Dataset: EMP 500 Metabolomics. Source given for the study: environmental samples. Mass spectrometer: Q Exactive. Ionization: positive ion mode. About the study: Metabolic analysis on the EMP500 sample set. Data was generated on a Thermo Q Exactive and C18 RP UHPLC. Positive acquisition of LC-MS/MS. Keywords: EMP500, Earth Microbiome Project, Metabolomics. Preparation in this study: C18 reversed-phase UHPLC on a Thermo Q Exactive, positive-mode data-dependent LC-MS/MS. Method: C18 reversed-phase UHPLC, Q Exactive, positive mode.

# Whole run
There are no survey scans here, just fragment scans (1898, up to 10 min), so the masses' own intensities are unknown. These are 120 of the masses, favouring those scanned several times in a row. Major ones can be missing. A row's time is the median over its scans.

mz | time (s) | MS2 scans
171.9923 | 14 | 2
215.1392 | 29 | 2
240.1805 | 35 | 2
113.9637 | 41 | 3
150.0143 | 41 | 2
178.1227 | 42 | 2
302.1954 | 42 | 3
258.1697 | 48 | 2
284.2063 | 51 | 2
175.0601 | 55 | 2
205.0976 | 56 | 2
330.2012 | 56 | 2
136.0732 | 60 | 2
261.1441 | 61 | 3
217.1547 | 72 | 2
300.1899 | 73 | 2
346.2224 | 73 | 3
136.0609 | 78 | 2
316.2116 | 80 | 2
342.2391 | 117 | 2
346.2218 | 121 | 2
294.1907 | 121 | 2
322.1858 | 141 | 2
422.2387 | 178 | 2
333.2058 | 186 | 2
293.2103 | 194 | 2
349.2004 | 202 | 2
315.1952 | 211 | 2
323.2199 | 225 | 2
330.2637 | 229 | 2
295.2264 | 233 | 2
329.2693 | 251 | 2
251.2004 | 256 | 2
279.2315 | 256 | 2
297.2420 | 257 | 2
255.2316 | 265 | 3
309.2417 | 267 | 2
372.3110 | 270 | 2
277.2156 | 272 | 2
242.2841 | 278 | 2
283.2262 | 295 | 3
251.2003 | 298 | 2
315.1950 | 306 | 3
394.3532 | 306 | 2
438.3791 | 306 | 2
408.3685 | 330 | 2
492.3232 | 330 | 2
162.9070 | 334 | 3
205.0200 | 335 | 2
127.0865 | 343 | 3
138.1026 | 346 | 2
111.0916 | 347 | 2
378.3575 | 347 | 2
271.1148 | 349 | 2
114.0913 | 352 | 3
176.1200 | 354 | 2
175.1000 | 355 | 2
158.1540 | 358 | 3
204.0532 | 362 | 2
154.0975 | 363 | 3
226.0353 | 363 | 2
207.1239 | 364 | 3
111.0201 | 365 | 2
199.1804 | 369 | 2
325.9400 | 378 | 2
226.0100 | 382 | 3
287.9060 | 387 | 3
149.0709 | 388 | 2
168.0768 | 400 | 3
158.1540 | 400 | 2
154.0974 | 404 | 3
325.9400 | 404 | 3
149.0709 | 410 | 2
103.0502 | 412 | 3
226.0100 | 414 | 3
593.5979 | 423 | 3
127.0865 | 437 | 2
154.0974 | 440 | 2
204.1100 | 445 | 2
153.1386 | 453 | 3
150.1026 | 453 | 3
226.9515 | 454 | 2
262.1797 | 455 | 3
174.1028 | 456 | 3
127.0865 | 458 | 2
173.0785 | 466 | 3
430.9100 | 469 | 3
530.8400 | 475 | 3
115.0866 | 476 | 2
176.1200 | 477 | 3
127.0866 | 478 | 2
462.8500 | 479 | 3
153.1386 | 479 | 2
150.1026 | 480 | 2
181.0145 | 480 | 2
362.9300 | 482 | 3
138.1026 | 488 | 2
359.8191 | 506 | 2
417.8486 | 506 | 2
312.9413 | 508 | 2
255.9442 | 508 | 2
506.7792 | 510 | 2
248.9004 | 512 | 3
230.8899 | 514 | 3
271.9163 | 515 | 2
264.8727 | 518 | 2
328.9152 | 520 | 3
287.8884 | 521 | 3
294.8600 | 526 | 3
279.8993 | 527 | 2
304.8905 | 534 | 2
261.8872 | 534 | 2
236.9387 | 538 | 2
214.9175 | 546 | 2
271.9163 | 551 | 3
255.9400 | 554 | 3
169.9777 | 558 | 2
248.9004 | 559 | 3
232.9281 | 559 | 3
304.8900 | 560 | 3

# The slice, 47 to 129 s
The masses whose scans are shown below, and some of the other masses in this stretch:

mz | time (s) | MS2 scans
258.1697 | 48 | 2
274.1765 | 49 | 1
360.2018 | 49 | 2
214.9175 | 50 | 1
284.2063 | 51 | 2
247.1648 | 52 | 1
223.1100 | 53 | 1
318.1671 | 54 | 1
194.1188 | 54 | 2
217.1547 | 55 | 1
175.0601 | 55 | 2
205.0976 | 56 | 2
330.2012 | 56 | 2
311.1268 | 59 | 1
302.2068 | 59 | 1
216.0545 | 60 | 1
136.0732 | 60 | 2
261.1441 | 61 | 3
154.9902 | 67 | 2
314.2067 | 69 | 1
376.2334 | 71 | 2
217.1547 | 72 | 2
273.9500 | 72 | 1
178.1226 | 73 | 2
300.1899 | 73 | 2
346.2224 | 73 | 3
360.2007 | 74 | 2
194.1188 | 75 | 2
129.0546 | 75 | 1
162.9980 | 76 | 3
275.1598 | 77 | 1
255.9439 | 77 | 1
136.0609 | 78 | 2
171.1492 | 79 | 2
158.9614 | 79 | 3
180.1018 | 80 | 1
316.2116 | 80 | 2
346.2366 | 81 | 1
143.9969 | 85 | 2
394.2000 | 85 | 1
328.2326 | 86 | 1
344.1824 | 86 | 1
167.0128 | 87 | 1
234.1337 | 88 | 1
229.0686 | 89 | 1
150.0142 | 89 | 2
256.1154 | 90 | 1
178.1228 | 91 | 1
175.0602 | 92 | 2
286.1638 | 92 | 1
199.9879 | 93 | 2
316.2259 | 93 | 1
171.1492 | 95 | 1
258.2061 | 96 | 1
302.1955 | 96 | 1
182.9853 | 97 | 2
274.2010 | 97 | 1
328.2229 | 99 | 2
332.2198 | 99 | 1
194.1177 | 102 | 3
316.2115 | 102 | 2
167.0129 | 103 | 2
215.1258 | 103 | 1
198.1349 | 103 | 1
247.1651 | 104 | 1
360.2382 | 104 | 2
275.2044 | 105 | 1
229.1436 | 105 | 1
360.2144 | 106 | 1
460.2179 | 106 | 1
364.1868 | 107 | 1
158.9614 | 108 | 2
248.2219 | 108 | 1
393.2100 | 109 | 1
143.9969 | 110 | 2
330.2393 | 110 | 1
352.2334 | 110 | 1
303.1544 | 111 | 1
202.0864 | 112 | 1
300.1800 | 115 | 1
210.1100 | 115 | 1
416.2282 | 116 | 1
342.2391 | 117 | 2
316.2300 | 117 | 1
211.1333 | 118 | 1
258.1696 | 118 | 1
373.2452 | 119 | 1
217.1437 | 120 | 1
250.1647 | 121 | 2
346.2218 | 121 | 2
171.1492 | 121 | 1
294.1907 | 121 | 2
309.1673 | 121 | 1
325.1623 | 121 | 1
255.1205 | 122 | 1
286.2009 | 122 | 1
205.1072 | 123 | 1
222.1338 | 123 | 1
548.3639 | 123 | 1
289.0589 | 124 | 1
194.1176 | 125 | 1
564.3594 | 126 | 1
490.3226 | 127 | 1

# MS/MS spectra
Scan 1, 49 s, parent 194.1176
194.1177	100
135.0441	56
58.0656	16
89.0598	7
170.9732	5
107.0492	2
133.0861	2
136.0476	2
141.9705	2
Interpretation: C11H16NO2+; most likely C11H16NO2 as [M]+. No structure assigned.
Assigned peaks:
58.0656 C3H8N+ (loss of C8H8O2)
107.0492 C7H7O+ (loss of C4H9NO)
135.0441 C8H7O2+ (loss of C3H9N)
194.1177 C11H16NO2+ precursor
Candidates for C11H16NO2 [M]+, with the chance of each:
(4-carboxyphenyl)methyl-trimethylazanium, C[N+](C)(C)Cc1ccc(C(=O)O)cc1: 0.57
(3-carboxyphenyl)methyl-trimethylazanium, C[N+](C)(C)Cc1cccc(C(=O)O)c1: 0.06
something else: 0.37

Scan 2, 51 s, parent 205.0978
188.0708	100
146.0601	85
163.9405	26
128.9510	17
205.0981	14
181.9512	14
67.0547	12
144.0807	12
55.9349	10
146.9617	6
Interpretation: C11H13N2O2+; most likely C11H12N2O2 as [M+H]+. No structure assigned. A better scan would help confirm this.
Assigned peaks:
67.0547 C5H7+ (loss of C6H6N2O2)
144.0807 C10H10N+ (loss of CH3NO2)
146.0601 C9H8NO+ (loss of C2H5NO)
188.0708 C11H10NO2+ (loss of NH3)
205.0981 C11H13N2O2+ precursor
Candidates for C11H12N2O2 [M+H]+, with the chance of each:
Tryptophan, NC(Cc1c[nH]c2ccccc12)C(=O)O: 0.19
2-(1H-indol-3-ylmethylamino)acetic acid, O=C(O)CNCc1c[nH]c2ccccc12: 0.09
something else: 0.72

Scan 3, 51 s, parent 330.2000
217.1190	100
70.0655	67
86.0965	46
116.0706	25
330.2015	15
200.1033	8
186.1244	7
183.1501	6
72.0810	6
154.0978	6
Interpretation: Tentatively Ile-Pro-Thr, CCC(C)C(N)C(=O)N1CCCC1C(=O)NC(C(=O)O)C(C)O or a related isomer (C15H27N3O5, [M+H]+). Class: Carboxylic acids and derivatives.
Assigned peaks:
70.0655 C4H8N+
72.0810 C4H10N+
86.0965 C5H12N+
116.0706 C5H10NO2+
154.0978 C7H12N3O+ (loss of C8H16O4)
183.1501 C10H19N2O+ (loss of C5H9NO4)
186.1244 C8H16N3O2+ (loss of C7H12O3)
200.1033 C8H14N3O3+ (loss of C7H14O2)
217.1190 C9H17N2O4+ (loss of C6H11NO)
330.2015 C15H28N3O5+ precursor

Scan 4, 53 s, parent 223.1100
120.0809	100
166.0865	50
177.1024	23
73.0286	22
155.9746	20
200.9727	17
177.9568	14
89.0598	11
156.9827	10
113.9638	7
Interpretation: Small ions: 89.0598 C4H9O2+, 73.0286 C3H5O2+. Formula: undetermined. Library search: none.

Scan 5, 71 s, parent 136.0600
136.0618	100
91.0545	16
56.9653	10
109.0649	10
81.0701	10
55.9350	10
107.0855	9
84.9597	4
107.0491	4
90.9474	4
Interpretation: Best ion formula, uncertain: C4H10NO4+. May be an in-source fragment.

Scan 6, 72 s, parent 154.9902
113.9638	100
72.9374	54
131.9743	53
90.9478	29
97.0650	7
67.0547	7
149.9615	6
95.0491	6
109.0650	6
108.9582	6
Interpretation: Likely inorganic or metal-containing ion.

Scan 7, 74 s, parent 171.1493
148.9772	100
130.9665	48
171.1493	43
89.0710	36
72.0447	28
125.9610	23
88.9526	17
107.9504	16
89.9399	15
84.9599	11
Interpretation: Best ion formula, uncertain: C9H19N2O+. Much of the strong signal is not assigned to this ion.

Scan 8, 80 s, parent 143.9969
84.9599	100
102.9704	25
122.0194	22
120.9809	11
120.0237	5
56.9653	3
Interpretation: Likely inorganic or metal-containing ion.

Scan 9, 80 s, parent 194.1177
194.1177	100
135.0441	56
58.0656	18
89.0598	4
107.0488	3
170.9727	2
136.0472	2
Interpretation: C11H16NO2+; most likely C11H16NO2 as [M]+. No structure assigned.
Assigned peaks:
58.0656 C3H8N+ (loss of C8H8O2)
107.0488 C7H7O+ (loss of C4H9NO)
135.0441 C8H7O2+ (loss of C3H9N)
194.1177 C11H16NO2+ precursor
Candidates for C11H16NO2 [M]+, with the chance of each:
(4-carboxyphenyl)methyl-trimethylazanium, C[N+](C)(C)Cc1ccc(C(=O)O)cc1: 0.57
(3-carboxyphenyl)methyl-trimethylazanium, C[N+](C)(C)Cc1cccc(C(=O)O)c1: 0.06
something else: 0.37

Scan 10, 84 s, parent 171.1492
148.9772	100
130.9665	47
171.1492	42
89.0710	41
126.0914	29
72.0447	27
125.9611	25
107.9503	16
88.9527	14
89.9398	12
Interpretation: Best ion formula, uncertain: C9H19N2O+. Much of the strong signal is not assigned to this ion.

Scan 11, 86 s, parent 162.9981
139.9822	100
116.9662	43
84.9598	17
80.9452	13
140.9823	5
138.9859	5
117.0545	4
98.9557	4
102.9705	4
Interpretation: Likely inorganic or metal-containing ion. A better scan would help confirm this.

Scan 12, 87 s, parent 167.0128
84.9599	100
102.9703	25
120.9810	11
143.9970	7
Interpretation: Likely inorganic or metal-containing ion.

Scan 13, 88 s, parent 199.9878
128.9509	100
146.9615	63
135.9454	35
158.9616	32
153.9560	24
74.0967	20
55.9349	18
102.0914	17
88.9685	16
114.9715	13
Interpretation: Likely inorganic or metal-containing ion.

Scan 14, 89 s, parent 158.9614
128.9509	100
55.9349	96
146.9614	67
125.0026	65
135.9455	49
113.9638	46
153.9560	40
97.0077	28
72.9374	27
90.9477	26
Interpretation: Likely salt cluster ion.

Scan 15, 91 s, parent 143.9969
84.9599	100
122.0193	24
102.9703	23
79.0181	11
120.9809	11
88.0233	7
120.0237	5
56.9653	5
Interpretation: Likely inorganic or metal-containing ion. A better scan would help confirm this.

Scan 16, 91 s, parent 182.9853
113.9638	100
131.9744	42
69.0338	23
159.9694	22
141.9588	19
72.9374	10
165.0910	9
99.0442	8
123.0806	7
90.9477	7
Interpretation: Reads as iron adduct ion (FeC5H7N2O2+). A better scan would help confirm this.

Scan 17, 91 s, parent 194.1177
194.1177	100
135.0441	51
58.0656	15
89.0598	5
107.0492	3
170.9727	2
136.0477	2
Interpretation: C11H16NO2+; most likely C11H16NO2 as [M]+. No structure assigned.
Assigned peaks:
58.0656 C3H8N+ (loss of C8H8O2)
107.0492 C7H7O+ (loss of C4H9NO)
135.0441 C8H7O2+ (loss of C3H9N)
194.1177 C11H16NO2+ precursor
Candidates for C11H16NO2 [M]+, with the chance of each:
(4-carboxyphenyl)methyl-trimethylazanium, C[N+](C)(C)Cc1ccc(C(=O)O)cc1: 0.57
(3-carboxyphenyl)methyl-trimethylazanium, C[N+](C)(C)Cc1cccc(C(=O)O)c1: 0.06
something else: 0.37

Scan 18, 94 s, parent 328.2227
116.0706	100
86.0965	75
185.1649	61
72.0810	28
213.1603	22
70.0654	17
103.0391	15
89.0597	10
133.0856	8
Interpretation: C16H30N3O4+; most likely C16H29N3O4 as [M+H]+. No structure assigned. Class: Carboxylic acids and derivatives.
Assigned peaks:
70.0654 C4H8N+
72.0810 C4H10N+
86.0965 C5H12N+
103.0391 C4H7O3+
116.0706 C5H10NO2+
185.1649 C10H21N2O+ (loss of C6H9NO3)
213.1603 C11H21N2O2+ (loss of C5H9NO2)
Candidates for C16H29N3O4 [M+H]+, with the chance of each:
Ile-Val-Pro, CCC(C)C(N)C(=O)NC(C(=O)N1CCCC1C(=O)O)C(C)C: 0.10
Val-Ile-Pro, CCC(C)C(NC(=O)C(N)C(C)C)C(=O)N1CCCC1C(=O)O: 0.08
Leu-Val-Pro, CC(C)CC(N)C(=O)NC(C(=O)N1CCCC1C(=O)O)C(C)C: 0.06
Val-Leu-Pro, CC(C)CC(NC(=O)C(N)C(C)C)C(=O)N1CCCC1C(=O)O: 0.04
something else: 0.72

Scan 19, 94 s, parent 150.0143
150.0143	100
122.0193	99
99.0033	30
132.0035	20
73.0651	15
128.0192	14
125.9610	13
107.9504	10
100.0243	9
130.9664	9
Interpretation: Mass differences fit H2O to 132.0035, CO to 122.0193. Formula: undetermined. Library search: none.

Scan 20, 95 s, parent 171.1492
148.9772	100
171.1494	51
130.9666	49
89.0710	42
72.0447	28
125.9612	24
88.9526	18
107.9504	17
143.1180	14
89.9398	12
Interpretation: Best ion formula, uncertain: C9H19N2O+. Much of the strong signal is not assigned to this ion.

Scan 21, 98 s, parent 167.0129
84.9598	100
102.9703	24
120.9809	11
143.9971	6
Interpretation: Likely inorganic or metal-containing ion.

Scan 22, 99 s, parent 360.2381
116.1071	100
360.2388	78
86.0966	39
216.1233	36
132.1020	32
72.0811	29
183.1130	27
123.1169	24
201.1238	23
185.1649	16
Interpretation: Best ion formula, uncertain: C18H34NO6+.
Assigned peaks:
72.0811 C4H10N+
86.0966 C5H12N+
116.1071 C6H14NO+
123.1169 C9H15+
132.1020 C6H14NO2+
216.1233 C10H18NO4+ (loss of C8H16O2)
360.2388 C18H34NO6+ precursor

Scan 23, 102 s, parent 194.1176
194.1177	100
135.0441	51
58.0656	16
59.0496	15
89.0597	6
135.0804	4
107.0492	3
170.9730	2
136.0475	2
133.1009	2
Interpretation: C11H16NO2+; most likely C11H16NO2 as [M]+. No structure assigned.
Assigned peaks:
58.0656 C3H8N+ (loss of C8H8O2)
59.0496 C3H7O+ (loss of C8H9NO)
107.0492 C7H7O+ (loss of C4H9NO)
135.0441 C8H7O2+ (loss of C3H9N)
135.0804 C9H11O+ (loss of C2H5NO)
194.1177 C11H16NO2+ precursor
Candidates for C11H16NO2 [M]+, with the chance of each:
(4-carboxyphenyl)methyl-trimethylazanium, C[N+](C)(C)Cc1ccc(C(=O)O)cc1: 0.57
(3-carboxyphenyl)methyl-trimethylazanium, C[N+](C)(C)Cc1cccc(C(=O)O)c1: 0.06
something else: 0.37

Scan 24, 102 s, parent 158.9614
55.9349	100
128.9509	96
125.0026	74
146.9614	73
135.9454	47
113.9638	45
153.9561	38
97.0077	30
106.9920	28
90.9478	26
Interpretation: Likely salt cluster ion.

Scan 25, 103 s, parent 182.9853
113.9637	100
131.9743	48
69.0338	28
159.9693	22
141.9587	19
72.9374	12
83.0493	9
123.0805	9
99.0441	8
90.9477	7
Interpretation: Likely inorganic or metal-containing ion.

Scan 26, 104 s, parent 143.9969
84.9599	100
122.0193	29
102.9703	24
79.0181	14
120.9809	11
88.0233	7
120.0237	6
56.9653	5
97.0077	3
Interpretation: Likely inorganic or metal-containing ion. A better scan would help confirm this.

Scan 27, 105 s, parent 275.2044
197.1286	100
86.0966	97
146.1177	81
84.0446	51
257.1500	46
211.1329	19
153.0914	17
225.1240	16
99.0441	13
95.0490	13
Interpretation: Best ion formula, uncertain: C14H28NO4+. The selected precursor is its M+1 isotope peak.

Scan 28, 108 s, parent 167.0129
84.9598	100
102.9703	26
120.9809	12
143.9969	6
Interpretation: Likely inorganic or metal-containing ion.

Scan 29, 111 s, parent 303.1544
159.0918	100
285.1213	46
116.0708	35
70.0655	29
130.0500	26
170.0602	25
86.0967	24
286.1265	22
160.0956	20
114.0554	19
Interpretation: C13H23N2O6+; most likely C13H22N2O6 as [M+H]+. No structure assigned. Class: Carboxylic acids and derivatives. A better scan would help confirm this.
Assigned peaks:
70.0655 C4H8N+
86.0967 C5H12N+
114.0554 C5H8NO2+ (loss of C8H15NO4)
116.0708 C5H10NO2+ (loss of C8H13NO4)
130.0500 C5H8NO3+ (loss of C8H15NO3)
159.0918 C10H11N2+
170.0602 C11H8NO+
285.1213 C13H19NO6+•
Candidates for C13H22N2O6 [M+H]+, with the chance of each:
CC(=O)NC(CCC(=O)NC(CC(C)C)C(=O)O)C(=O)O (in silico): 0.15
something else: 0.85

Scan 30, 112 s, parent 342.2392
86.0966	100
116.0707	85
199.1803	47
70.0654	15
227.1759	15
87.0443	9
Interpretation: Tentatively Ile-Ile-Pro, CCC(C)C(N)C(=O)NC(C(=O)N1CCCC1C(=O)O)C(C)CC or a related isomer (C17H31N3O4, [M+H]+). Class: Carboxylic acids and derivatives.
Assigned peaks:
70.0654 C4H8N+
86.0966 C5H12N+
87.0443 C4H7O2+
116.0707 C5H10NO2+
199.1803 C11H23N2O+ (loss of C6H9NO3)
227.1759 C12H23N2O2+ (loss of C5H9NO2)
Candidates for C17H31N3O4 [M+H]+, with the chance of each:
Ile-Ile-Pro, CCC(C)C(N)C(=O)NC(C(=O)N1CCCC1C(=O)O)C(C)CC: 0.25
Ile-Leu-Pro, CCC(C)C(N)C(=O)NC(CC(C)C)C(=O)N1CCCC1C(=O)O: 0.08
Leu-Ile-Pro, CCC(C)C(NC(=O)C(N)CC(C)C)C(=O)N1CCCC1C(=O)O: 0.05
Leu-Leu-Pro, CC(C)CC(N)C(=O)NC(CC(C)C)C(=O)N1CCCC1C(=O)O: 0.05
something else: 0.57

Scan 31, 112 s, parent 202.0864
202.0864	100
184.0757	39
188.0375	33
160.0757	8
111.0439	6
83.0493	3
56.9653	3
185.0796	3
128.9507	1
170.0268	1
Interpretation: Mass differences fit H2O to 184.0757, C2H2O to 160.0757. Formula: undetermined. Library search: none.

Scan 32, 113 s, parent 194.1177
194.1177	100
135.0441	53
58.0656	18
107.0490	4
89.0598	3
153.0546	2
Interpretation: Tentatively (4-carboxyphenyl)methyl-trimethylazanium, C[N+](C)(C)Cc1ccc(C(=O)O)cc1 or a related isomer (C11H16NO2, [M]+).
Assigned peaks:
58.0656 C3H8N+ (loss of C8H8O2)
107.0490 C7H7O+ (loss of C4H9NO)
135.0441 C8H7O2+ (loss of C3H9N)
194.1177 C11H16NO2+ precursor
Candidates for C11H16NO2 [M]+, with the chance of each:
(4-carboxyphenyl)methyl-trimethylazanium, C[N+](C)(C)Cc1ccc(C(=O)O)cc1: 0.29
(3-carboxyphenyl)methyl-trimethylazanium, C[N+](C)(C)Cc1cccc(C(=O)O)c1: 0.06
something else: 0.65

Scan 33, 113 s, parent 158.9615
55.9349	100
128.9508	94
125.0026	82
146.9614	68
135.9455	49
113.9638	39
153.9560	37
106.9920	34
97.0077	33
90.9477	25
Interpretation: Likely salt cluster ion.

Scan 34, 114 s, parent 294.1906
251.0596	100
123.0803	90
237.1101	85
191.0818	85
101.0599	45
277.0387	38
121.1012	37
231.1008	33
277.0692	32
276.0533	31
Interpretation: Best ion formula, uncertain: C13H28NO6+. A better scan would help confirm this.

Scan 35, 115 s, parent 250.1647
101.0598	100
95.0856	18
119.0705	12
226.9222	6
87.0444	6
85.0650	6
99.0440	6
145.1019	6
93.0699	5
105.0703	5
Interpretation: C11H24NO5+; most likely C11H20O5 as [M+NH4]+. No structure assigned.
Assigned peaks:
85.0650 C5H9O+ (loss of C6H15NO4)
87.0444 C4H7O2+ (loss of C7H17NO3)
93.0699 C7H9+
95.0856 C7H11+
99.0440 C5H7O2+
101.0598 C5H9O2+ (loss of C6H15NO3)
105.0703 C8H9+
119.0705 C5H11O3+ (loss of C6H13NO2)

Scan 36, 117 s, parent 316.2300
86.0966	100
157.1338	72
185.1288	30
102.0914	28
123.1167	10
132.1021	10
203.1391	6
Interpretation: Small ions: 123.1167 C9H15+, 86.0966 C5H12N+. Commonly read as 86.0966 (leucine or isoleucine immonium), though other structures fit. Formula: undetermined. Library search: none.

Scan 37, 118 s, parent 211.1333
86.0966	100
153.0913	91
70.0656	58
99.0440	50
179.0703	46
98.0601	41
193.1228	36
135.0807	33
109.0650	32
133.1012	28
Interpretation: Mass differences fit H2O to 193.1228. Small ions: 135.0807 C9H11O+, 133.1012 C10H13+, 109.0650 C7H9O+, 86.0966 C5H12N+. Commonly read as 86.0966 (leucine or isoleucine immonium), though other structures fit. Formula: undetermined. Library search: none.

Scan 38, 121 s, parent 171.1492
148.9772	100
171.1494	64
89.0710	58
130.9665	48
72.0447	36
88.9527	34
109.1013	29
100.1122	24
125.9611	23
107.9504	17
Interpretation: The ion is C9H19N2O+.

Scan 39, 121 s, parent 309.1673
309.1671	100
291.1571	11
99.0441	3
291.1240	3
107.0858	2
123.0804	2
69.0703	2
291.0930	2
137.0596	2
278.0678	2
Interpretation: Best ion formula, uncertain: C15H26NaO5+.
Assigned peaks:
69.0703 C5H9+
99.0441 C5H7O2+
107.0858 C8H11+
123.0804 C8H11O+ (loss of C7H15NaO4)
137.0596 C8H9O2+
291.1571 C15H24NaO4+ (loss of H2O)
309.1671 C15H26NaO5+ precursor

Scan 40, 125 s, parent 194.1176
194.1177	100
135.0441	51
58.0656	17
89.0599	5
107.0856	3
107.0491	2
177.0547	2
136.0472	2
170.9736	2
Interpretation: C11H16NO2+; most likely C11H16NO2 as [M]+. No structure assigned.
Assigned peaks:
58.0656 C3H8N+ (loss of C8H8O2)
107.0491 C7H7O+ (loss of C4H9NO)
107.0856 C8H11+ (loss of C3H5NO2)
135.0441 C8H7O2+ (loss of C3H9N)
194.1177 C11H16NO2+ precursor
Candidates for C11H16NO2 [M]+, with the chance of each:
(4-carboxyphenyl)methyl-trimethylazanium, C[N+](C)(C)Cc1ccc(C(=O)O)cc1: 0.57
(3-carboxyphenyl)methyl-trimethylazanium, C[N+](C)(C)Cc1cccc(C(=O)O)c1: 0.06
something else: 0.37

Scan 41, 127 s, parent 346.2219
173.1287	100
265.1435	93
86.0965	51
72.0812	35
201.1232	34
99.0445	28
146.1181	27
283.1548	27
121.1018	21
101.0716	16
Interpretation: Best ion formula, uncertain: C17H32NO6+. A better scan would help confirm this.
Assigned peaks:
99.0445 C5H7O2+
121.1018 C9H13+
265.1435 C15H21O4+
283.1548 C15H23O5+

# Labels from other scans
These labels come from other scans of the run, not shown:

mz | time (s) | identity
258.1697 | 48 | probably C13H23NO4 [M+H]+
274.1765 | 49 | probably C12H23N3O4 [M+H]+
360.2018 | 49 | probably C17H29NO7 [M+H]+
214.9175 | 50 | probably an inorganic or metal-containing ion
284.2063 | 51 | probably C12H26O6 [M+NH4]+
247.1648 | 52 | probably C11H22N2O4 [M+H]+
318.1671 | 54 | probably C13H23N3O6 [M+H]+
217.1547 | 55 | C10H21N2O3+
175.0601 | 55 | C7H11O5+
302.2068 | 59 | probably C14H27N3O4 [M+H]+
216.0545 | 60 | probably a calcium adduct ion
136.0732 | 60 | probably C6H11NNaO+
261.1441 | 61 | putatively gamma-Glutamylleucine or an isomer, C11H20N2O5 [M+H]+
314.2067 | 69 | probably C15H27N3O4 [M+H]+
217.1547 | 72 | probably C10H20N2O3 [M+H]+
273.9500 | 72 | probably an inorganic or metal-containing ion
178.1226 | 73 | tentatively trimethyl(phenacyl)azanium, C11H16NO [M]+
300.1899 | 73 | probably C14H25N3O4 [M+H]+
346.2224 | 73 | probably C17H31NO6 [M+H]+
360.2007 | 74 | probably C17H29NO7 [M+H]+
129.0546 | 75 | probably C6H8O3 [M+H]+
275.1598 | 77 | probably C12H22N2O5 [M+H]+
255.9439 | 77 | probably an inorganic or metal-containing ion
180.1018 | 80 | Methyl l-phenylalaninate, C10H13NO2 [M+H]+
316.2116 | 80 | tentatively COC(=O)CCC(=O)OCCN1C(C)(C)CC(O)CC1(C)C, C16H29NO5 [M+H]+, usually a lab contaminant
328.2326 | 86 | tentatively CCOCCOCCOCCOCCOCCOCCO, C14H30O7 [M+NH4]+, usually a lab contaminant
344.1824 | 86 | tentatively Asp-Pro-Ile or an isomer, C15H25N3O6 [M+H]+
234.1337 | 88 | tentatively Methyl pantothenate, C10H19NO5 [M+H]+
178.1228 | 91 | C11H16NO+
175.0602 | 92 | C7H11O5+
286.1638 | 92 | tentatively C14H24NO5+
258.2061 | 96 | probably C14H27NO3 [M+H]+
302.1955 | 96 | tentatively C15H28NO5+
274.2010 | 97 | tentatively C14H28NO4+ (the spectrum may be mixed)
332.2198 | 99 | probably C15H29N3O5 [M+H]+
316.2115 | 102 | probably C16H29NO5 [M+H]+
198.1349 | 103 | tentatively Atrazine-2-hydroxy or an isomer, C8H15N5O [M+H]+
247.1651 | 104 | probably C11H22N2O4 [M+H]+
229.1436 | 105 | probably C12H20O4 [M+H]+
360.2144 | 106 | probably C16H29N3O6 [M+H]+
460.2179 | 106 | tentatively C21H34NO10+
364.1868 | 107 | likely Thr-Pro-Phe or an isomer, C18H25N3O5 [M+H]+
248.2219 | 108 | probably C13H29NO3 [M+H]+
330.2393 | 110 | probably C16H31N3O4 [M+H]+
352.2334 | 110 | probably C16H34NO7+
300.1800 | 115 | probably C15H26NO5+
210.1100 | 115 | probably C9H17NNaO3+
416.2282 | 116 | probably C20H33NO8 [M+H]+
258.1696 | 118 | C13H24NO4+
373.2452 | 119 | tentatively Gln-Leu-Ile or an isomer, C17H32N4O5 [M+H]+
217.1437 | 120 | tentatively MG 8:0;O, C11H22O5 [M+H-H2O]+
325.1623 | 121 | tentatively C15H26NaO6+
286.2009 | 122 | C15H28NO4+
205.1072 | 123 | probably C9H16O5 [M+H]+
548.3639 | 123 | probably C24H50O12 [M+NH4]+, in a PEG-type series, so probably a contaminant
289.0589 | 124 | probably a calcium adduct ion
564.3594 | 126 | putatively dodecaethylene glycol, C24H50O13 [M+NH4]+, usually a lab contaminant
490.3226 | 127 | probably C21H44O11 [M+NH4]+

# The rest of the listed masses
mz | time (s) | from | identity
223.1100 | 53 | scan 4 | no label
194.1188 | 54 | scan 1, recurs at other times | probably C11H16NO2 [M]+ (perhaps background, or a peak's tail)
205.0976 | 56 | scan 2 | probably C11H12N2O2 [M+H]+
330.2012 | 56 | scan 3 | tentatively Ile-Pro-Thr or an isomer, C15H27N3O5 [M+H]+
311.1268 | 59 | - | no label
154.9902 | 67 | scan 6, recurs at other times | probably an inorganic or metal-containing ion (perhaps background, or a peak's tail)
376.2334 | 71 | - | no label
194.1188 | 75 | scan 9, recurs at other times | probably C11H16NO2 [M]+ (perhaps background, or a peak's tail)
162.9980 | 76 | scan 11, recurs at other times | probably an inorganic or metal-containing ion (perhaps background, or a peak's tail)
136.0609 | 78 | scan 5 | tentatively C4H10NO4+
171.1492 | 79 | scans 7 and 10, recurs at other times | tentatively C9H19N2O+ (the spectrum may be mixed) (perhaps background, or a peak's tail)
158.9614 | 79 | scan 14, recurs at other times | probably a salt cluster ion (perhaps background, or a peak's tail)
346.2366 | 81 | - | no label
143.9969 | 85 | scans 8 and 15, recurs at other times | probably an inorganic or metal-containing ion (perhaps background, or a peak's tail)
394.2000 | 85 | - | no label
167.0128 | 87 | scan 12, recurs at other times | probably an inorganic or metal-containing ion (perhaps background, or a peak's tail)
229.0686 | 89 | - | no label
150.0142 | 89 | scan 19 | no label
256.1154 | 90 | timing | probably [M+Na]+ of the molecule that gives 234.1337 (tentatively Methyl pantothenate)
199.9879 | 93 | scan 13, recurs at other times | probably an inorganic or metal-containing ion (perhaps background, or a peak's tail)
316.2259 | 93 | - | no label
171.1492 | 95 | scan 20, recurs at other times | tentatively C9H19N2O+ (the spectrum may be mixed) (perhaps background, or a peak's tail)
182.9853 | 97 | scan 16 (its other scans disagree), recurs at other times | probably an iron adduct ion (perhaps background, or a peak's tail)
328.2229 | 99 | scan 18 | probably C16H29N3O4 [M+H]+
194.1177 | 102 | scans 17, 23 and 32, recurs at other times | tentatively (4-carboxyphenyl)methyl-trimethylazanium or an isomer, C11H16NO2 [M]+, usually a lab contaminant (perhaps background, or a peak's tail)
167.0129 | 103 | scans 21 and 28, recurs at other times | probably an inorganic or metal-containing ion (perhaps background, or a peak's tail)
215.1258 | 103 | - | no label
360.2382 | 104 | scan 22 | tentatively C18H34NO6+
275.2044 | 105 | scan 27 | perhaps an isotope peak of C14H28NO4+
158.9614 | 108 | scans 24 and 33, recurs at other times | probably a salt cluster ion (perhaps background, or a peak's tail)
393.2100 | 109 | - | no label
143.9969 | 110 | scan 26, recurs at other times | probably an inorganic or metal-containing ion (perhaps background, or a peak's tail)
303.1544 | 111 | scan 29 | probably C13H22N2O6 [M+H]+
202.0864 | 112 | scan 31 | no label
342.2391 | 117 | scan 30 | tentatively Ile-Ile-Pro or an isomer, C17H31N3O4 [M+H]+
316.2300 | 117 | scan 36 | no label
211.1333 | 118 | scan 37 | no label
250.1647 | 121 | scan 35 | probably C11H20O5 [M+NH4]+
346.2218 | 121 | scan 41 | tentatively C17H32NO6+
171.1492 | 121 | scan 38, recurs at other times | probably C9H19N2O+ (perhaps background, or a peak's tail)
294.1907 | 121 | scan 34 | tentatively C13H28NO6+
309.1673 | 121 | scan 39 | tentatively C15H26NaO5+
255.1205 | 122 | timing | probably [M+Na]+ of the molecule that gives 250.1647 (C11H20O5)
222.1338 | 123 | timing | probably [M+NH4]+ of the molecule that gives 205.1072 (C9H16O5)
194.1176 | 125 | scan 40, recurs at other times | probably C11H16NO2 [M]+ (perhaps background, or a peak's tail)

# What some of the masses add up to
- At 88 s, 2 masses probably come from one molecule, tentatively Methyl pantothenate (C10H19NO5): 234.1337 [M+H]+ and 256.1154 [M+Na]+.
- At 121 s, 2 masses probably come from one molecule, C11H20O5: 250.1647 [M+NH4]+ and 255.1205 [M+Na]+.
- At 123 s, 2 masses probably come from one molecule, C9H16O5: 205.1072 [M+H]+ and 222.1338 [M+NH4]+.